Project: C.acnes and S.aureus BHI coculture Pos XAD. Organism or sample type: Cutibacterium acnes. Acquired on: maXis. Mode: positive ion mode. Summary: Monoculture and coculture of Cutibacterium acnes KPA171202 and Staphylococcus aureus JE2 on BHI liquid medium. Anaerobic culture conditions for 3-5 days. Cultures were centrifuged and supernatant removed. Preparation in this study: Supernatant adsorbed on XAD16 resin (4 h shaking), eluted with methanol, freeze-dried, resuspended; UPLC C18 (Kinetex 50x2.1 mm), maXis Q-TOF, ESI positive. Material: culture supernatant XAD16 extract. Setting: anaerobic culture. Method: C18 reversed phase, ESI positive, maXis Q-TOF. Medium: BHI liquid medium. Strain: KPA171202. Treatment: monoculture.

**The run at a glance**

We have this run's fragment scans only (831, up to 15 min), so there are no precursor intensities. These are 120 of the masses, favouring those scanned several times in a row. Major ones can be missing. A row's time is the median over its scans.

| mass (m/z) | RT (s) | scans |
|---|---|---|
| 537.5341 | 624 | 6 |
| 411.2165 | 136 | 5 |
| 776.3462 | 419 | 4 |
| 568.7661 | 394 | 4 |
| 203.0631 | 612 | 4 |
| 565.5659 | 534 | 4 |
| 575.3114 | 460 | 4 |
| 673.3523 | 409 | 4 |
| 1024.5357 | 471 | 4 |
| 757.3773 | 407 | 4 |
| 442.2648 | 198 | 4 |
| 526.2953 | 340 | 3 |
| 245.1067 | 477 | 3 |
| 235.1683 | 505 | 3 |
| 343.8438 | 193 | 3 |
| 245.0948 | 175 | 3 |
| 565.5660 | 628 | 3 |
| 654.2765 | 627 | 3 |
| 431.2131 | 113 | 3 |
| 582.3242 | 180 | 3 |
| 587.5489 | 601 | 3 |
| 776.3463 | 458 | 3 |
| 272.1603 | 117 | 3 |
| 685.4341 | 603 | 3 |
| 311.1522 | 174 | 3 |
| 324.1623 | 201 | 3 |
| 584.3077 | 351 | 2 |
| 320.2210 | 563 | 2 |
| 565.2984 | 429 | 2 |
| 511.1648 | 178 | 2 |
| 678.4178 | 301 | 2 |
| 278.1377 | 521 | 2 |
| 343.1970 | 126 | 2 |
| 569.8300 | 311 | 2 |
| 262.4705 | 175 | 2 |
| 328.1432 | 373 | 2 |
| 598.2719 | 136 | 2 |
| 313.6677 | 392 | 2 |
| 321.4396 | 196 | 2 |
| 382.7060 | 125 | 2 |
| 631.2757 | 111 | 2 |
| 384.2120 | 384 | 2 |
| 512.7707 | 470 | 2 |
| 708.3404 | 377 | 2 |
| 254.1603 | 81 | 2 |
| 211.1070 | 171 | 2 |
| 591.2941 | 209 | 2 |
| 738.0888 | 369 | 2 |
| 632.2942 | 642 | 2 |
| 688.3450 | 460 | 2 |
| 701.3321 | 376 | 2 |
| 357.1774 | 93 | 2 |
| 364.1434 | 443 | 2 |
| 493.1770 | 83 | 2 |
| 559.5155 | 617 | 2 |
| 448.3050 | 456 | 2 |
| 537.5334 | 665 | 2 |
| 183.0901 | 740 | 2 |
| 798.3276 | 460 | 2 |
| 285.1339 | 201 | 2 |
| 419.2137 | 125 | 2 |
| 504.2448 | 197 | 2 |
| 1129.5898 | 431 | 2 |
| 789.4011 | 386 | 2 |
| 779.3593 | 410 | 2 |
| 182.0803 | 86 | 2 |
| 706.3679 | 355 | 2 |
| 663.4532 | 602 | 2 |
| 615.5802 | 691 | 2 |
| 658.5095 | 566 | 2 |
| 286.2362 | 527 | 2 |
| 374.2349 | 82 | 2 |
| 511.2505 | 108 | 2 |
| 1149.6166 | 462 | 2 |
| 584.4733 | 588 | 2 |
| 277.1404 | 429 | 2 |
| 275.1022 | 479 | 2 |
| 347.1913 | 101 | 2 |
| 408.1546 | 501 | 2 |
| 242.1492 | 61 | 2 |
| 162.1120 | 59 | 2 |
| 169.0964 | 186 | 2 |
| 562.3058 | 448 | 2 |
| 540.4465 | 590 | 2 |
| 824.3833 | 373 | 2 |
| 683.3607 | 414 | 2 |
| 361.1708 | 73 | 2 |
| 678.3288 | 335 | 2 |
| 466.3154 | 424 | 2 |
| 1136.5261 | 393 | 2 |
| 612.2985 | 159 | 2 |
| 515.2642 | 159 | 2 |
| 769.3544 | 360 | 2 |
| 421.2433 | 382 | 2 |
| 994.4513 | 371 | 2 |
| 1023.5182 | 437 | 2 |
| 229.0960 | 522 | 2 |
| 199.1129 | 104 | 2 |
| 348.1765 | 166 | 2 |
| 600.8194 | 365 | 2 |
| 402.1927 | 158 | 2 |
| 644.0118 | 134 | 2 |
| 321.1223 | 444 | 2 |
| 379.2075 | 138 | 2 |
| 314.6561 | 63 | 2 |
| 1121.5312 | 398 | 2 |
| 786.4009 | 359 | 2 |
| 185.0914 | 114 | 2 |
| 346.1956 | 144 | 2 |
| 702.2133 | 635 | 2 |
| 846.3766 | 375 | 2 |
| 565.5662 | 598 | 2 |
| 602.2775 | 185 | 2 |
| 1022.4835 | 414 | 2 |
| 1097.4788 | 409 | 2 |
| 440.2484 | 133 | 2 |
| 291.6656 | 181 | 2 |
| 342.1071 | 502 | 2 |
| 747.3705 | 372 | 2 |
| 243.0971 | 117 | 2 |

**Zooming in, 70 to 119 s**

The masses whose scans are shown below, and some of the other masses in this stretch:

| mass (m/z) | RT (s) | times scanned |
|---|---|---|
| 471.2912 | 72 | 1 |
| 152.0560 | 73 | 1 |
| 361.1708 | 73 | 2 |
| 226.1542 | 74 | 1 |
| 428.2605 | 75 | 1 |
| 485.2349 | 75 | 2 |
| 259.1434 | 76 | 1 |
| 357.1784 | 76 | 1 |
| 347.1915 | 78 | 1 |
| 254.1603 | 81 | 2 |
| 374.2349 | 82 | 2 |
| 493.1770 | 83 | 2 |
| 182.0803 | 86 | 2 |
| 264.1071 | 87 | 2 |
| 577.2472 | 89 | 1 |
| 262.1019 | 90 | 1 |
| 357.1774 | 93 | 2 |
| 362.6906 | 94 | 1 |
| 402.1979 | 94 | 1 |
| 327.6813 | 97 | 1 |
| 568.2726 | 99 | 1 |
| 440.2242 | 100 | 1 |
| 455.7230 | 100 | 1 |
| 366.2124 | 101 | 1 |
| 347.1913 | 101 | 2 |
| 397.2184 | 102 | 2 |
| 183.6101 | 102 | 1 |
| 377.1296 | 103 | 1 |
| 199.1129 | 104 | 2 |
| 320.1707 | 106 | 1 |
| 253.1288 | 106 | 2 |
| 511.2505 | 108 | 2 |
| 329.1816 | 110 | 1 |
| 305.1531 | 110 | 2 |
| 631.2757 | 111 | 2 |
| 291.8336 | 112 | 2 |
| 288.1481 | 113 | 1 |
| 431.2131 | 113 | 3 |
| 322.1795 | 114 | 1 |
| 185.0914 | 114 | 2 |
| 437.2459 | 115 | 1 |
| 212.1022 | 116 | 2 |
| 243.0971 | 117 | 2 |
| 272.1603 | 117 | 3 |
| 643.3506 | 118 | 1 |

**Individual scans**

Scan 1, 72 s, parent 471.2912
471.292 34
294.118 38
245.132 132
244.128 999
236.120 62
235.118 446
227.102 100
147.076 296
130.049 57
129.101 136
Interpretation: Likely formula C21H38N6O6 ([M+H]+, ion C21H39N6O6+). (p = 0.98).
Chance of each structure for C21H38N6O6 [M+H]+: CC(C)C(NC(=O)C(N)CCCCN)C(=O)N1CCCC1C(=O)NC(CCC(N)=O)C(=O)O (in silico), p=0.17; none of these, p=0.83
Peak formulas, by exact mass: 471.292 C21H39N6O6+ precursor; 244.128 C10H18N3O4+; 235.118 C11H15N4O2+; 147.076 C5H11N2O3+; 130.049 C5H8NO3+; 129.101 C6H13N2O+

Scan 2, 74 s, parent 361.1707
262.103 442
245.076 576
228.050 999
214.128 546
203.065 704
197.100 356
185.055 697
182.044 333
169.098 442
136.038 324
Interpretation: Best ion formula, uncertain: C14H25N4O7+. (p = 0.86).
Peak formulas, by exact mass: 245.076 C9H13N2O6+; 203.065 C7H11N2O5+; 185.055 C7H9N2O4+; 182.044 C8H8NO4+; 136.038 C7H6NO2+

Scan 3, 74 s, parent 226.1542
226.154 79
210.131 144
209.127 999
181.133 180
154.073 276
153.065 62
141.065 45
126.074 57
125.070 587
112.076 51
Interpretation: Composition C11H20N3O2+; not identified further. (p = 0.99). Class: Carboxylic acids and derivatives.
Peak formulas, by exact mass: 226.154 C11H20N3O2+ precursor; 209.127 C11H17N2O2+; 181.133 C10H17N2O+; 154.073 C7H10N2O2+•; 153.065 C7H9N2O2+; 141.065 C6H9N2O2+; 125.070 C6H9N2O+

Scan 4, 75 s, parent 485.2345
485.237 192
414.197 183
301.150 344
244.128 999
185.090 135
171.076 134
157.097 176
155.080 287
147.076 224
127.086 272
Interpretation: Best ion formula, uncertain: C20H33N6O8+. The call may need more than this one scan. (p = 0.59).
Peak formulas, by exact mass: 485.237 C20H33N6O8+ precursor; 414.197 C17H28N5O7+; 301.150 C12H21N4O5+; 244.128 C10H18N3O4+; 185.090 C8H13N2O3+; 171.076 C7H11N2O3+; 157.097 C7H13N2O2+; 155.080 C7H11N2O2+; 147.076 C5H11N2O3+; 127.086 C6H11N2O+

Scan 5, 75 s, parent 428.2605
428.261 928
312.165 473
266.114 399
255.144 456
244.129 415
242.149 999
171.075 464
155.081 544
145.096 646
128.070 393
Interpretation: Likely formula C18H33N7O5 ([M+H]+, ion C18H34N7O5+). (p = 0.88). Class: Polypeptides.
Peak formulas, by exact mass: 428.261 C18H34N7O5+ precursor; 312.165 C13H22N5O4+; 255.144 C11H19N4O3+; 242.149 C11H20N3O3+; 171.075 C7H11N2O3+; 155.081 C7H11N2O2+; 145.096 C6H13N2O2+; 128.070 C6H10NO2+

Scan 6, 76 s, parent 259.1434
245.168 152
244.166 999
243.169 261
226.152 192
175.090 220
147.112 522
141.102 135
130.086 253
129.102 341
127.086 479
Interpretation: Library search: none. Formula: undetermined. Fragments with one fitting formula: 127.086 C6H11N2O+.

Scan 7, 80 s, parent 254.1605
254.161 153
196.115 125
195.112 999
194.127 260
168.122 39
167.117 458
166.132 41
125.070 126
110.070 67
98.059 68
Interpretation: [M+H]+ of C11H19N5O2; a weak lead is Verpacamide A, NC(N)=NCCCC1NC(=O)C2CCCN2C1=O or something close to it. (p = 0.58). Class: Carboxylic acids and derivatives.
Peak formulas, by exact mass: 254.161 C11H20N5O2+ precursor; 195.112 C10H15N2O2+; 194.127 C10H16N3O+; 167.117 C9H15N2O+; 166.132 C9H16N3+; 125.070 C6H9N2O+; 110.070 C5H8N3+; 98.059 C5H8NO+

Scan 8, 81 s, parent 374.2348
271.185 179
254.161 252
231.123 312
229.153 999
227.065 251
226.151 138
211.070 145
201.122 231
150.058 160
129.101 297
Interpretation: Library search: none. Formula: undetermined.

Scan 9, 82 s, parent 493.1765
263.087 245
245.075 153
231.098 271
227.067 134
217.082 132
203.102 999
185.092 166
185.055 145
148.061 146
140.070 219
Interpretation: Likely formula C18H28N4O12 ([M+H]+, ion C18H29N4O12+). (p = 0.91). Class: Polypeptides.
Chance of each structure for C18H28N4O12 [M+H]+: CC(O)C(N)C(=O)NC(CCC(=O)O)C(=O)NC(CC(=O)O)C(=O)NC(CCC(=O)O)C(=O)O (in silico), p=0.12; none of these, p=0.88
Peak formulas, by exact mass: 245.075 C9H13N2O6+; 231.098 C12H13N3O2+•; 203.102 C8H15N2O4+; 185.055 C7H9N2O4+; 140.070 C7H10NO2+

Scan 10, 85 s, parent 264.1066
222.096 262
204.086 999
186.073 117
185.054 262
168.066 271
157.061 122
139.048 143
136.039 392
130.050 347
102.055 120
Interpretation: Likely formula C10H17NO7 ([M+H]+, ion C10H18NO7+). A better scan would help confirm this. (p = 0.81).
Peak formulas, by exact mass: 222.096 C8H16NO6+; 204.086 C8H14NO5+; 136.039 C7H6NO2+

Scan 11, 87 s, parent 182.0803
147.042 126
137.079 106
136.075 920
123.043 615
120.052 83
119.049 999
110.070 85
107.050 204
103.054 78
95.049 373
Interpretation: C9H11NO3, [M+H]+: Tyrosine or an isomer (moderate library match). NC(Cc1ccc(O)cc1)C(=O)O Could also be o-Tyrosine (NC(Cc1ccccc1O)C(=O)O). Class: Organic acids and derivatives > Carboxylic acids and derivatives.
Peak formulas, by exact mass: 136.075 C8H10NO+; 123.043 C7H7O2+; 119.049 C8H7O+; 103.054 C8H7+; 95.049 C6H7O+

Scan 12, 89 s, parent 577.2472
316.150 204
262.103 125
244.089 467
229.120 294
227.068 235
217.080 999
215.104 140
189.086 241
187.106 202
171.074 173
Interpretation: Likely formula C22H36N6O12 ([M+H]+, ion C22H37N6O12+). (p = 0.90). Class: Carboxylic acids and derivatives.
Peak formulas, by exact mass: 262.103 C9H16N3O6+; 229.120 C13H15N3O+•; 227.068 C12H9N3O2+•; 217.080 C8H13N2O5+; 215.104 C12H13N3O+•; 189.086 C7H13N2O4+; 187.106 C8H15N2O3+; 171.074 C5H9N5O2+•

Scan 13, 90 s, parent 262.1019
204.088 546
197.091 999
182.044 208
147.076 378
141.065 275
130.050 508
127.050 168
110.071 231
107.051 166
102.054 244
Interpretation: Best ion formula, uncertain: C9H16N3O6+. A better scan would help confirm this.

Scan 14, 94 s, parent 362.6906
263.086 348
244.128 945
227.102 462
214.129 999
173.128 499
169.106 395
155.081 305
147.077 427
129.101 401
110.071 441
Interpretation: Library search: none. Formula: undetermined. Fragments with one fitting formula: 155.081 C7H11N2O2+, 129.101 C6H13N2O+, 110.071 C5H8N3+. Commonly read as 110.071 (histidine immonium), though other structures fit.

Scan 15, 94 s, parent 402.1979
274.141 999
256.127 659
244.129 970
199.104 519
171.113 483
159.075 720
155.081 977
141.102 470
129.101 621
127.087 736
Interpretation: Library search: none. Formula: undetermined. Fragments with one fitting formula: 155.081 C7H11N2O2+, 129.101 C6H13N2O+.

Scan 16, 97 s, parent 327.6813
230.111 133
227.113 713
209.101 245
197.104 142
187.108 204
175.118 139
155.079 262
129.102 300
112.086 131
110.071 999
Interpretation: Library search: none. Formula: undetermined. Fragments with one fitting formula: 112.086 C5H10N3+, 110.071 C5H8N3+. Commonly read as 110.071 (histidine immonium), though other structures fit.

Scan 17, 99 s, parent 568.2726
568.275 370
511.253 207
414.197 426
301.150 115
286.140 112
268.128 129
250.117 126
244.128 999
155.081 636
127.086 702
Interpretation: Likely formula C24H37N7O9 ([M+H]+, ion C24H38N7O9+). (p = 0.91). Class: Polypeptides.
Chance of each structure for C24H37N7O9 [M+H]+: NCC(=O)N1CCCC1C(=O)N1CC(O)CC1C(=O)NCC(=O)N1CCCC1C(=O)NC(CCC(N)=O)C(=O)O (in silico), p=0.11; none of these, p=0.89
Peak formulas, by exact mass: 568.275 C24H38N7O9+ precursor; 414.197 C17H28N5O7+; 286.140 C13H16N7O+; 268.128 C12H18N3O4+; 250.117 C12H16N3O3+; 155.081 C7H11N2O2+; 127.086 C6H11N2O+

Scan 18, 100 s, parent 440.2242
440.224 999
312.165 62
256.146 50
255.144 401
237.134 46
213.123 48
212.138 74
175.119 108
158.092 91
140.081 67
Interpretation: Likely formula C18H29N7O6 ([M+H]+, ion C18H30N7O6+). (p = 0.99). Class: Polypeptides.
Chance of each structure for C18H29N7O6 [M+H]+: N=C(N)NCCCC(NC(=O)C1CCCN1C(=O)CNC(=O)C1CCC(=O)N1)C(=O)O (in silico), p=0.16; none of these, p=0.84
Peak formulas, by exact mass: 440.224 C18H30N7O6+ precursor; 312.165 C13H22N5O4+; 255.144 C11H19N4O3+; 237.134 C11H17N4O2+; 213.123 C10H17N2O3+; 212.138 C10H18N3O2+; 175.119 C6H15N4O2+; 158.092 C6H12N3O2+; 140.081 C6H10N3O+

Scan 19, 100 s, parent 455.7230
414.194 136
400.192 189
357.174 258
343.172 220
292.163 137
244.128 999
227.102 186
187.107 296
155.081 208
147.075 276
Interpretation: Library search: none. Formula: undetermined. Fragments with one fitting formula: 155.081 C7H11N2O2+, 147.075 C5H11N2O3+.

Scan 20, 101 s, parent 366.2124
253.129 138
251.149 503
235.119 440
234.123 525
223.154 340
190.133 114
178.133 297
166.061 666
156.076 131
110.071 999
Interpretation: Likely formula C17H27N5O4 ([M+H]+, ion C17H28N5O4+). (p = 1.00).
Chance of each structure for C17H27N5O4 [M+H]+: CC(C)CC(N)C(=O)NC(Cc1cnc[nH]1)C(=O)N1CCCC1C(=O)O, p=0.47; CCC(C)C(N)C(=O)NC(Cc1cnc[nH]1)C(=O)N1CCCC1C(=O)O, p=0.11; none of these, p=0.42
Peak formulas, by exact mass: 251.149 C12H19N4O2+; 235.119 C13H17NO3+•; 234.123 C12H16N3O2+; 223.154 C11H19N4O+; 190.133 C11H16N3+; 178.133 C10H16N3+; 166.061 C7H8N3O2+; 156.076 C6H10N3O2+; 110.071 C5H8N3+

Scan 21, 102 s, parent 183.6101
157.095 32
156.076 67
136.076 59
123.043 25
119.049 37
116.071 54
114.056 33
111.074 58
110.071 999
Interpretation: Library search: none. Formula: undetermined.

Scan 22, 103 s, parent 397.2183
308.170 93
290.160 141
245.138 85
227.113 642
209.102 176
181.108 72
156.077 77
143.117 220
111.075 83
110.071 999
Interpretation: Likely formula C17H28N6O5 ([M+H]+, ion C17H29N6O5+). (p = 0.97). Class: Polypeptides.
Chance of each structure for C17H28N6O5 [M+H]+: CC(C)CC(NC(=O)CN)C(=O)NC(Cc1cnc[nH]1)C(=O)NC(C)C(=O)O (in silico), p=0.12; CCC(C)C(NC(=O)CN)C(=O)NC(Cc1cnc[nH]1)C(=O)NC(C)C(=O)O (in silico), p=0.10; none of these, p=0.78
Peak formulas, by exact mass: 308.170 C14H22N5O3+; 290.160 C14H20N5O2+; 245.138 C13H17N4O+; 227.113 C9H15N4O3+; 209.102 C9H13N4O2+; 181.108 C8H13N4O+; 156.077 C6H10N3O2+; 143.117 C7H15N2O+; 110.071 C5H8N3+

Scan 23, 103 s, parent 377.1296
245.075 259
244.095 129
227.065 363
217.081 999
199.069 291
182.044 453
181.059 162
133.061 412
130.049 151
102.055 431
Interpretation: [M+H]+ of C13H20N4O9; a weak lead is Asp-Glu-Asn, NC(=O)CC(NC(=O)C(CCC(=O)O)NC(=O)C(N)CC(=O)O)C(=O)O or something close to it. (p = 0.65).
Peak formulas, by exact mass: 245.075 C9H13N2O6+; 227.065 C9H11N2O5+; 217.081 C8H13N2O5+; 182.044 C8H8NO4+; 181.059 C8H9N2O3+; 133.061 C4H9N2O3+; 130.049 C5H8NO3+; 102.055 C4H8NO2+

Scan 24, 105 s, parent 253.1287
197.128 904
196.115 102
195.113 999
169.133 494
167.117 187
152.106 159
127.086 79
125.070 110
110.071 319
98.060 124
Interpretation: [M+H]+ of C11H16N4O3; a weak lead is Pro-His, O=C(O)C(Cc1cnc[nH]1)NC(=O)C1CCCN1 or something close to it. (p = 0.51). Class: Carboxylic acids and derivatives.
Chance of each structure for C11H16N4O3 [M+H]+: Pro-His, O=C(O)C(Cc1cnc[nH]1)NC(=O)C1CCCN1, p=0.39; Histidylproline, NC(Cc1c[nH]cn1)C(=O)N1CCCC1C(=O)O, p=0.06; none of these, p=0.55
Peak formulas, by exact mass: 197.128 C10H17N2O2+; 195.113 C10H15N2O2+; 169.133 C9H17N2O+; 167.117 C9H15N2O+; 152.106 C9H14NO+; 127.086 C6H11N2O+; 125.070 C6H9N2O+; 110.071 C5H8N3+; 98.060 C5H8NO+

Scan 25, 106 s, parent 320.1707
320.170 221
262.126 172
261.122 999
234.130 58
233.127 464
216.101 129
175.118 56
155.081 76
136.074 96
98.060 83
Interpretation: [M+H]+ of C15H21N5O3; a weak lead is N=C(N)NCCCC1NC(=O)C(Cc2ccc(O)cc2)NC1=O or something close to it. (p = 0.66).
Peak formulas, by exact mass: 320.170 C15H22N5O3+ precursor; 261.122 C14H17N2O3+; 233.127 C13H17N2O2+; 216.101 C13H14NO2+; 175.118 C6H15N4O2+; 155.081 C7H11N2O2+; 136.074 C8H10NO+; 98.060 C5H8NO+

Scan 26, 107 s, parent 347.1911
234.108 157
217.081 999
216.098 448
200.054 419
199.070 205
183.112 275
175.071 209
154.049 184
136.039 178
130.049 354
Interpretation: Likely formula C14H26N4O6 ([M+H]+, ion C14H27N4O6+). (p = 1.00). Class: Polypeptides.
Chance of each structure for C14H26N4O6 [M+H]+: Ile-Asn-Thr, CCC(C)C(N)C(=O)NC(CC(N)=O)C(=O)NC(C(=O)O)C(C)O, p=0.10; Leu-Asn-Thr, CC(C)CC(N)C(=O)NC(CC(N)=O)C(=O)NC(C(=O)O)C(C)O, p=0.08; none of these, p=0.82
Peak formulas, by exact mass: 234.108 C8H16N3O5+; 217.081 C8H13N2O5+; 200.054 C8H10NO5+; 199.070 C8H11N2O4+; 183.112 C9H15N2O2+; 175.071 C6H11N2O4+; 154.049 C7H8NO3+; 136.039 C7H6NO2+; 130.049 C5H8NO3+

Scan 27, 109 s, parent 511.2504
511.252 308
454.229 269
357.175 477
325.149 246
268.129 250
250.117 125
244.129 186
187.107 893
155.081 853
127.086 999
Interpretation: [M+H]+ of C22H34N6O8; a weak lead is CC(NC(=O)C1CCCN1C(=O)CNC(=O)C1CC(O)CN1C(=O)C1CCCN1C(=O)CN)C(=O)O or something close to it. (p = 0.57). Class: Polypeptides.
Peak formulas, by exact mass: 511.252 C22H35N6O8+ precursor; 357.175 C15H25N4O6+; 325.149 C14H21N4O5+; 250.117 C12H16N3O3+; 244.129 C10H18N3O4+; 187.107 C8H15N2O3+; 155.081 C7H11N2O2+; 127.086 C6H11N2O+

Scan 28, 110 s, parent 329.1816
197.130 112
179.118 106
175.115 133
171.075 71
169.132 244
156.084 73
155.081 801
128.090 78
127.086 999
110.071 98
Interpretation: Likely formula C14H24N4O5 ([M+H]+, ion C14H25N4O5+). (p = 0.93). Class: Polypeptides.
Chance of each structure for C14H24N4O5 [M+H]+: CC(C)C(NC(=O)C1CCCN1C(=O)CN)C(=O)NCC(=O)O (in silico), p=0.17; none of these, p=0.83
Peak formulas, by exact mass: 179.118 C10H15N2O+; 171.075 C7H11N2O3+; 169.132 C9H17N2O+; 155.081 C7H11N2O2+; 127.086 C6H11N2O+; 110.071 C5H8N3+

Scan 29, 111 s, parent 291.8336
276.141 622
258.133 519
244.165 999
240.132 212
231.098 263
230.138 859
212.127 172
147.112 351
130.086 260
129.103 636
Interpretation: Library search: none. Formula: undetermined.

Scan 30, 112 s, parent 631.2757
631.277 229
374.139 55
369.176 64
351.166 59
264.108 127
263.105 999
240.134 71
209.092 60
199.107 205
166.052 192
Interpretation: Likely formula C26H42N6O10S ([M+H]+, ion C26H43N6O10S+). (p = 0.93). Class: Polypeptides.
Chance of each structure for C26H42N6O10S [M+H]+: CS(=O)CCC(NC(=O)C1CCCN1C(=O)C(CCC(=O)O)NC(=O)C(CCCCN)NC(=O)C1CCC(=O)N1)C(=O)O (in silico), p=0.23; none of these, p=0.77
Peak formulas, by exact mass: 631.277 C26H43N6O10S+ precursor; 374.139 C20H24NO4S+; 369.176 C16H25N4O6+; 209.092 C10H13N2O3+; 199.107 C9H15N2O3+; 166.052 C5H12NO3S+

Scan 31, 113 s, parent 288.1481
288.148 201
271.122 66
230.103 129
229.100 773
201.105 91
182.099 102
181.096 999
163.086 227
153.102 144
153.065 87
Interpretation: Likely formula C11H21N5O2S ([M+H]+, ion C11H22N5O2S+). (p = 0.90).
Chance of each structure for C11H21N5O2S [M+H]+: CSCCC1NC(=O)C(CCCNC(=N)N)NC1=O (in silico), p=0.20; none of these, p=0.80
Peak formulas, by exact mass: 288.148 C11H22N5O2S+ precursor; 271.122 C11H19N4O2S+; 201.105 C9H17N2OS+; 181.096 C9H13N2O2+; 163.086 C9H11N2O+; 153.102 C8H13N2O+; 153.065 C7H9N2O2+

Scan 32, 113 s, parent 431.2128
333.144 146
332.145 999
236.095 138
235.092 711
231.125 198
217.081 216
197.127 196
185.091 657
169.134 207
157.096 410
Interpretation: Likely formula C18H30N4O8 ([M+H]+, ion C18H31N4O8+). (p = 0.92). Class: Polypeptides.
Chance of each structure for C18H30N4O8 [M+H]+: CC(C)C(N)C(=O)N1CCCC1C(=O)NC(CO)C(=O)NC(CCC(=O)O)C(=O)O (in silico), p=0.19; none of these, p=0.81
Peak formulas, by exact mass: 333.144 C17H21N2O5+; 235.092 C8H15N2O6+; 231.125 C14H17NO2+•; 217.081 C8H13N2O5+; 197.127 C10H17N2O2+; 185.091 C8H13N2O3+; 157.096 C7H13N2O2+

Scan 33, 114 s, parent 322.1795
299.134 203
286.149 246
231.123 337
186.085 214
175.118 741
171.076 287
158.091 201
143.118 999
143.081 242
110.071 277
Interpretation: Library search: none. Formula: undetermined. Fragments with one fitting formula: 158.091 C6H12N3O2+, 143.081 C6H11N2O2+.

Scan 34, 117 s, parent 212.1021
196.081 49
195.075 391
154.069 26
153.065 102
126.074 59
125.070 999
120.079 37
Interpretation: Likely formula C9H13N3O3 ([M+H]+, ion C9H14N3O3+). (p = 0.92). Class: Carboxylic acids and derivatives.
Chance of each structure for C9H13N3O3 [M+H]+: NC(=O)CC1NC(=O)C2CCCN2C1=O (in silico), p=0.06; 2-amino-3-(4,6-dimethyl-2-oxopyrimidin-1-yl)propanoic acid, Cc1cc(C)n(CC(N)C(=O)O)c(=O)n1, p=0.04; none of these, p=0.90
Peak formulas, by exact mass: 195.075 C9H11N2O3+; 153.065 C7H9N2O2+; 125.070 C6H9N2O+

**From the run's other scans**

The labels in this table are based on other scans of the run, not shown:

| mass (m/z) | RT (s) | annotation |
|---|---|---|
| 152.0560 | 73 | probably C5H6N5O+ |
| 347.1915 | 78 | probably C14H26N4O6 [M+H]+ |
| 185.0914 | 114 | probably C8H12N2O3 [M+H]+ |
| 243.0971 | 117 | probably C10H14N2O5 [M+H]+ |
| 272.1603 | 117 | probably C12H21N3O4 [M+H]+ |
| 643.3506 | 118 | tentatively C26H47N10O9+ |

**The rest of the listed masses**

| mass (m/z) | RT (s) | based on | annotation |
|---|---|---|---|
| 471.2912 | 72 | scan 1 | probably C21H38N6O6 [M+H]+ |
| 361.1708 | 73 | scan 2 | tentatively C14H25N4O7+ |
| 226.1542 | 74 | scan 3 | C11H20N3O2+ |
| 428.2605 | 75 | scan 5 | probably C18H33N7O5 [M+H]+ |
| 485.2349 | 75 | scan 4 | tentatively C20H33N6O8+ |
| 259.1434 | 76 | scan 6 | not assigned |
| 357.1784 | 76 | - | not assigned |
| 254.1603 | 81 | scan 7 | tentatively Verpacamide A or an isomer, C11H19N5O2 [M+H]+ |
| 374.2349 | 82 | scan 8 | not assigned |
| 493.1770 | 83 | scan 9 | probably C18H28N4O12 [M+H]+ |
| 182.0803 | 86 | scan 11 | tentatively Tyrosine or an isomer, C9H11NO3 [M+H]+ |
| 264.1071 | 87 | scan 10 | probably C10H17NO7 [M+H]+ |
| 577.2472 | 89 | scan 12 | probably C22H36N6O12 [M+H]+ |
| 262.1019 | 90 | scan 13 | tentatively C9H16N3O6+ |
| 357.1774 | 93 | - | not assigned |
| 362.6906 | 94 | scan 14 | not assigned |
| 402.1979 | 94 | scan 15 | not assigned |
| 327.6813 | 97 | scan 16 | not assigned |
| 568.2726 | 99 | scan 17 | probably C24H37N7O9 [M+H]+ |
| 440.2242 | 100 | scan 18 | probably C18H29N7O6 [M+H]+ |
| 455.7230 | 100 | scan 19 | not assigned |
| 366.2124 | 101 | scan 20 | probably C17H27N5O4 [M+H]+ |
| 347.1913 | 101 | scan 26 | probably C14H26N4O6 [M+H]+ |
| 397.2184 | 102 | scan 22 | probably C17H28N6O5 [M+H]+ |
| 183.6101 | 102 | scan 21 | not assigned |
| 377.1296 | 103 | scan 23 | tentatively Asp-Glu-Asn or an isomer, C13H20N4O9 [M+H]+ |
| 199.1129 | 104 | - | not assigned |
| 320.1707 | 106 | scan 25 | tentatively N=C(N)NCCCC1NC(=O)C(Cc2ccc(O)cc2)NC1=O or an isomer, C15H21N5O3 [M+H]+ |
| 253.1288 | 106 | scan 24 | tentatively Pro-His or an isomer, C11H16N4O3 [M+H]+ |
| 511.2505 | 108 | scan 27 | tentatively CC(NC(=O)C1CCCN1C(=O)CNC(=O)C1CC(O)CN1C(=O)C1CCCN1C(=O)CN)C(=O)O or an isomer, C22H34N6O8 [M+H]+ |
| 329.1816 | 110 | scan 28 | probably C14H24N4O5 [M+H]+ |
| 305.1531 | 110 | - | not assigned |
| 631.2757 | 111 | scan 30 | probably C26H42N6O10S [M+H]+ |
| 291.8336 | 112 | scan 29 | not assigned |
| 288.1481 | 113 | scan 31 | probably C11H21N5O2S [M+H]+ |
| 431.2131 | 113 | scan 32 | probably C18H30N4O8 [M+H]+ |
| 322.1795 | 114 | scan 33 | not assigned |
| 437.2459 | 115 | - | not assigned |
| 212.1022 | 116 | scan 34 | probably C9H13N3O3 [M+H]+ |